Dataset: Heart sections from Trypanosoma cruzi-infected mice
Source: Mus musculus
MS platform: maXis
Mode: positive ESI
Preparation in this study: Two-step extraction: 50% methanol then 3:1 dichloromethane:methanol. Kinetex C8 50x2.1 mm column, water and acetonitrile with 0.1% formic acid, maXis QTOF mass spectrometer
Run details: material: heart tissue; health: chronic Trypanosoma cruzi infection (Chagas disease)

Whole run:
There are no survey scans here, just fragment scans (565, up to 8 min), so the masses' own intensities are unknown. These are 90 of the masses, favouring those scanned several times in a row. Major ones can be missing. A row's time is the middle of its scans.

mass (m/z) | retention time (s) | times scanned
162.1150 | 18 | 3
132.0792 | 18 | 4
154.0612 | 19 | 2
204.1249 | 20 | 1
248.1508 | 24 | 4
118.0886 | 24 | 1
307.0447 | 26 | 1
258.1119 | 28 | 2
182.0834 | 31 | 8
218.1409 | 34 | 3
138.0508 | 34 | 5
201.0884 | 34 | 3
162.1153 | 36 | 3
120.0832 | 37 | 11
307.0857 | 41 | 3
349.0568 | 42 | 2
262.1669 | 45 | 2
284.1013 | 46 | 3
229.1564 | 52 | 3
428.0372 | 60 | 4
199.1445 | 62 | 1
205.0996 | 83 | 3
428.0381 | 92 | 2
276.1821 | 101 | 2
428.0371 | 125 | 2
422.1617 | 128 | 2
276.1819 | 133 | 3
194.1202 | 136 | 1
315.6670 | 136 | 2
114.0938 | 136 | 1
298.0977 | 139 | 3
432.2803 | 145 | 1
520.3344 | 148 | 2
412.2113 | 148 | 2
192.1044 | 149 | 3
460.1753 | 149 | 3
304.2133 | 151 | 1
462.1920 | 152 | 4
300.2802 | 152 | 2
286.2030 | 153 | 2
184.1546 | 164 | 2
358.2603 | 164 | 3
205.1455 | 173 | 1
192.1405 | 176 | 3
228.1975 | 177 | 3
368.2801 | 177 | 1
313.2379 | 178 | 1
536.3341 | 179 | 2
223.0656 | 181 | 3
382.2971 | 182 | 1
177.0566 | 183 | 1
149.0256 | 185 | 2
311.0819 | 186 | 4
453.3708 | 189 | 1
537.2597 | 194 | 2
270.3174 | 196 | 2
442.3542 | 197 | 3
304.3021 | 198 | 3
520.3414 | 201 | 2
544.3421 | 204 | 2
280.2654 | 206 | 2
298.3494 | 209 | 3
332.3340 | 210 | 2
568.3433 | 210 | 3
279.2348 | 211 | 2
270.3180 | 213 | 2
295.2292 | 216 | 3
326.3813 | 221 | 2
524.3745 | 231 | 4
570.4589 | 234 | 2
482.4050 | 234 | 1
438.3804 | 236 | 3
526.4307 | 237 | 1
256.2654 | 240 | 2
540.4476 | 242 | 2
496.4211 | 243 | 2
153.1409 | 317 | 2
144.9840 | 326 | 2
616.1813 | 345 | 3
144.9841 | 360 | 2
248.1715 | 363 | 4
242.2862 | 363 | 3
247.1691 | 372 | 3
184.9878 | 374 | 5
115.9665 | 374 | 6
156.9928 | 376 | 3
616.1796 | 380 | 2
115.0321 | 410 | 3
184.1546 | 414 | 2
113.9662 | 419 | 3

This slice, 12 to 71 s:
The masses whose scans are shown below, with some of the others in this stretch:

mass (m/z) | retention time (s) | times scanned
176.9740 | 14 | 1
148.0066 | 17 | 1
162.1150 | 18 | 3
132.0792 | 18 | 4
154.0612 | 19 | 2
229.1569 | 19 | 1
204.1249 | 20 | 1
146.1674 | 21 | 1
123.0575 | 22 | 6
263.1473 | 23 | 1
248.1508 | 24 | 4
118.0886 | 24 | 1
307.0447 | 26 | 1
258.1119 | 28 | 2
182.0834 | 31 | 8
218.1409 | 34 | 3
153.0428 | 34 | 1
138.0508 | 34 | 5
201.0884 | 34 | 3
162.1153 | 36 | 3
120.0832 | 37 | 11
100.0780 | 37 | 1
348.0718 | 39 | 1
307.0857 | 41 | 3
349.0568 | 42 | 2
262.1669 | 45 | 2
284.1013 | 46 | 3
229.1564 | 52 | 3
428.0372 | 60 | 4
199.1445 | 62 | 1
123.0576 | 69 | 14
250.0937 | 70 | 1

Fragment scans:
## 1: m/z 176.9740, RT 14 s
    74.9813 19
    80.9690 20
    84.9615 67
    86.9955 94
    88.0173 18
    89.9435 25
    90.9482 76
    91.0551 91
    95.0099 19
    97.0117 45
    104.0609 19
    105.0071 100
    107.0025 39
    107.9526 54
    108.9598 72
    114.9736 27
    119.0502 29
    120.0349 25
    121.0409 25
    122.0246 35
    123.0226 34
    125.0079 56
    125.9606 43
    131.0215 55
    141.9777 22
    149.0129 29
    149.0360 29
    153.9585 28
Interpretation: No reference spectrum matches. No confident formula.

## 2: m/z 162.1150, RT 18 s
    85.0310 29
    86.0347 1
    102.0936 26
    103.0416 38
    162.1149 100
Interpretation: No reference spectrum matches. No confident formula. Mass differences fit C3H9N to 103.0416, C2H4O2 to 102.0936.

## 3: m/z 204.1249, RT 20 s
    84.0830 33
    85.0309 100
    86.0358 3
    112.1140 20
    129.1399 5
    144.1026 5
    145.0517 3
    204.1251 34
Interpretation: Best ion formula, uncertain: C9H18NO4+. This scan alone may not settle the call. Some main peaks are unassigned, so the spectrum may be mixed.

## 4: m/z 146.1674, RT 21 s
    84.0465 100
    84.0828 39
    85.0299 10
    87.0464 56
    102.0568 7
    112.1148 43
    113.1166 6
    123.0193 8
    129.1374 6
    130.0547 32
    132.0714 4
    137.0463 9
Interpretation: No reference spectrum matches. No confident formula.

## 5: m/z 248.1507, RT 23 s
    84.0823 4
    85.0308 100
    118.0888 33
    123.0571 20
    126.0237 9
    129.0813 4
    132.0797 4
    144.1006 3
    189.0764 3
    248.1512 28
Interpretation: The ion is C11H22NO5+. This scan alone may not settle the call. Some main peaks are unassigned, so the spectrum may be mixed.

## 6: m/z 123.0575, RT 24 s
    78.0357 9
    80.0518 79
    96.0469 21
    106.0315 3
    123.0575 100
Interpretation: Best ion formula, uncertain: C4H12O2P+. May be an in-source fragment. Some main peaks are unassigned, so the spectrum may be mixed.

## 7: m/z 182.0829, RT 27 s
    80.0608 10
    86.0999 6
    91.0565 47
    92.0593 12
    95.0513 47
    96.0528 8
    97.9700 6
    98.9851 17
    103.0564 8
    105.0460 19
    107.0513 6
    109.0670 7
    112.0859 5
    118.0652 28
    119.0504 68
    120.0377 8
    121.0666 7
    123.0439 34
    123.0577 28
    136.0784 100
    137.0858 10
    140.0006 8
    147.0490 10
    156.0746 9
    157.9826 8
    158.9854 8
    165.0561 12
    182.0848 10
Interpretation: The ion is C9H12NO3+. This scan alone may not settle the call.

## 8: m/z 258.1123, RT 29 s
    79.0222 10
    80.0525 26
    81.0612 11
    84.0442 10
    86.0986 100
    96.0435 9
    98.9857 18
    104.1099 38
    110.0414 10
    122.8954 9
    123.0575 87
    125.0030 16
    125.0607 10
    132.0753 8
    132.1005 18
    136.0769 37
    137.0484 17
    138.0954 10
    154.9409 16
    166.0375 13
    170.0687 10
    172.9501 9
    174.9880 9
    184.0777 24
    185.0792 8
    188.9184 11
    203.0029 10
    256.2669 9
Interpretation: The ion is C8H21NO6P+. This scan alone may not settle the call. Some main peaks are unassigned, so the spectrum may be mixed.

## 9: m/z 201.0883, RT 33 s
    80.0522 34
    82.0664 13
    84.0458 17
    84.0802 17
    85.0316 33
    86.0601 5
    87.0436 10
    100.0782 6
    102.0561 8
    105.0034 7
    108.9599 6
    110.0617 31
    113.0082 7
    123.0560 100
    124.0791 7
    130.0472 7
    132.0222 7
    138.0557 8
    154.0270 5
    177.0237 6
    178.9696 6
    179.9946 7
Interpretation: C8H13N2O4+; most likely C8H12N2O4 as [M+H]+. No structure assigned. This scan alone may not settle the call.
Fragment ions:
  138.0557 = C7H8NO2+
  123.0560 = C6H7N2O+
  110.0617 = C6H8NO+
  102.0561 = C4H8NO2+
  87.0436 = C4H7O2+
  86.0601 = C4H8NO+
  84.0802 = C5H10N+
  84.0458 = C4H6NO+
  82.0664 = C5H8N+

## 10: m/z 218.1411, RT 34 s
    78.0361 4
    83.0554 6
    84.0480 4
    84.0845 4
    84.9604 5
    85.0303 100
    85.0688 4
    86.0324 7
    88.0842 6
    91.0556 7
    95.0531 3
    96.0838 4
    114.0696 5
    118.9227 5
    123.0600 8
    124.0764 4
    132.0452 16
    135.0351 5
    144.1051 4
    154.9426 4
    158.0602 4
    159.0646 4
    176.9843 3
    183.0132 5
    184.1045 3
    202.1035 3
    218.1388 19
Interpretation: The ion is C10H20NO4+. This scan alone may not settle the call. Some main peaks are unassigned, so the spectrum may be mixed.

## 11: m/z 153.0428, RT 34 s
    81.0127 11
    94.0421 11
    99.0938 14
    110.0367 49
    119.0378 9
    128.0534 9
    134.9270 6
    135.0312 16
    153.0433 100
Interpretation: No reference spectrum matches. No confident formula. Mass differences fit H2O to 135.0312, HNCO to 110.0367.

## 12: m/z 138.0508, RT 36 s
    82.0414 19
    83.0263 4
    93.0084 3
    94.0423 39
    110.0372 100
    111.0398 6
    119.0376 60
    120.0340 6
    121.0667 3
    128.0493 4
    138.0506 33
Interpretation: Best ion formula, uncertain: C2H8N3O4+. May be an in-source fragment.

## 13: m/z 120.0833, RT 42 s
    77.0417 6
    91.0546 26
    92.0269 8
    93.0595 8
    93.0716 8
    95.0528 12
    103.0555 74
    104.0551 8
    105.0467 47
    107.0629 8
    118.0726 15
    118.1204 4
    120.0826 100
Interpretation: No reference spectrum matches. No confident formula. Mass differences fit HCN to 93.0716. Small ions: 93.0716 C7H9+.

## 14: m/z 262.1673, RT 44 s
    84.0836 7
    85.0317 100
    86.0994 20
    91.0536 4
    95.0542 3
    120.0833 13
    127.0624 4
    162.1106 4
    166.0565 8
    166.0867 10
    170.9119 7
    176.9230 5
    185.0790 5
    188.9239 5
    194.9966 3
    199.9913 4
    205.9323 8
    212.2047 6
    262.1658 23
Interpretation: Best ion formula, uncertain: C12H24NO5+. This scan alone may not settle the call. Some main peaks are unassigned, so the spectrum may be mixed.

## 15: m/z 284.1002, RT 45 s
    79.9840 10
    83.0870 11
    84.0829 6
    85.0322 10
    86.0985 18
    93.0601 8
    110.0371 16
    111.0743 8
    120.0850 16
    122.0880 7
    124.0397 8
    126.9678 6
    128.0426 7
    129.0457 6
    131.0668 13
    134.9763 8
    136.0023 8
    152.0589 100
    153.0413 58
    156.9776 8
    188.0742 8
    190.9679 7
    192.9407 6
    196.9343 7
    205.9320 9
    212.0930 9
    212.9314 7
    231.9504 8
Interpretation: C10H14N5O5+; most likely C10H13N5O5 as [M+H]+. No structure assigned.
Chance of each structure for C10H13N5O5 [M+H]+:
  Guanosine, Nc1nc2c(ncn2C2OC(CO)C(O)C2O)c(=O)[nH]1 0.28
  Nc1nc2c(ncn2CC2OC(O)C(O)C2O)c(=O)[nH]1 0.09
  7-beta-Ribofuranosylguanine, Nc1nc2ncn(C3OC(CO)C(O)C3O)c2c(=O)[nH]1 0.04
  not listed 0.59
Fragment ions:
  153.0413 = C5H5N4O2+
  129.0457 = C8H5N2+
  124.0397 = C6H6NO2+
  83.0870 = C6H11+

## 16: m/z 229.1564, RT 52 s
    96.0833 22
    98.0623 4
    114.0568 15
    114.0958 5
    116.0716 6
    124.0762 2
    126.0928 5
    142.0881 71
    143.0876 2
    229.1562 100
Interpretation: Best ion formula, uncertain: C11H21N2O3+. This scan alone may not settle the call. Some main peaks are unassigned, so the spectrum may be mixed.

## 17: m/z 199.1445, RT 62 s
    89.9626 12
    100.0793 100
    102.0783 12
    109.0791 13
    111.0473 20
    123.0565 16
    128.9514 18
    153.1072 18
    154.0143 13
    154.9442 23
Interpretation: Best ion formula, uncertain: C10H19N2O2+. This scan alone may not settle the call. Some main peaks are unassigned, so the spectrum may be mixed.

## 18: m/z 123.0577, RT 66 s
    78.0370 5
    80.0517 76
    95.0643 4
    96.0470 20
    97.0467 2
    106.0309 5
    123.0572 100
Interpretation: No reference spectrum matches. No confident formula. Mass differences fit HCN to 96.0470, HNCO to 80.0517.

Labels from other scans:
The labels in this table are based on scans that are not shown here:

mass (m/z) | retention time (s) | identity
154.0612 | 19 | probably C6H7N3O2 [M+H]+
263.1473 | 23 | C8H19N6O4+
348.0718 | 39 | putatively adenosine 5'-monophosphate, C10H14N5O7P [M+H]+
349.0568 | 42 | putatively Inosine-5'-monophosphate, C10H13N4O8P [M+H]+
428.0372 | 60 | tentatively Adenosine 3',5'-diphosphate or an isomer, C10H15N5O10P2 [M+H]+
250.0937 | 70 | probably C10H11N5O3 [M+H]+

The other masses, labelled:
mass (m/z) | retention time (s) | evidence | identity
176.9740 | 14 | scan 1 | unknown
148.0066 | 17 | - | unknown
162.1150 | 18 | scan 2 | unknown
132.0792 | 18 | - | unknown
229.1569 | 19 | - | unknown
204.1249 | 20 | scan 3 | tentatively C9H18NO4+ (the spectrum may be mixed)
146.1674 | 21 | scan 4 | unknown
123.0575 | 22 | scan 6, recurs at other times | tentatively C4H12O2P+ (the spectrum may be mixed) (perhaps background, or a peak's tail)
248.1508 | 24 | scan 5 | probably C11H22NO5+ (the spectrum may be mixed)
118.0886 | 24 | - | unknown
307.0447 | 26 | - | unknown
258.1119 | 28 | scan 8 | probably C8H21NO6P+ (the spectrum may be mixed)
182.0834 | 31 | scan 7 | probably C9H12NO3+
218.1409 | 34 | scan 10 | probably C10H20NO4+ (the spectrum may be mixed)
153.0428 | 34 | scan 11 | unknown
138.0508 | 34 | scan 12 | tentatively C2H8N3O4+
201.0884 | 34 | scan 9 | probably C8H12N2O4 [M+H]+
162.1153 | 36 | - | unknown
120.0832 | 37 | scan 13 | unknown
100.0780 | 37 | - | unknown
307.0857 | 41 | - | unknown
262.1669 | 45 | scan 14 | tentatively C12H24NO5+ (the spectrum may be mixed)
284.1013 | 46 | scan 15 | probably C10H13N5O5 [M+H]+
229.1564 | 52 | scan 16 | tentatively C11H21N2O3+ (the spectrum may be mixed)
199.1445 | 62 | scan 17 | tentatively C10H19N2O2+ (the spectrum may be mixed)
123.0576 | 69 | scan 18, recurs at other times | unknown (perhaps background, or a peak's tail)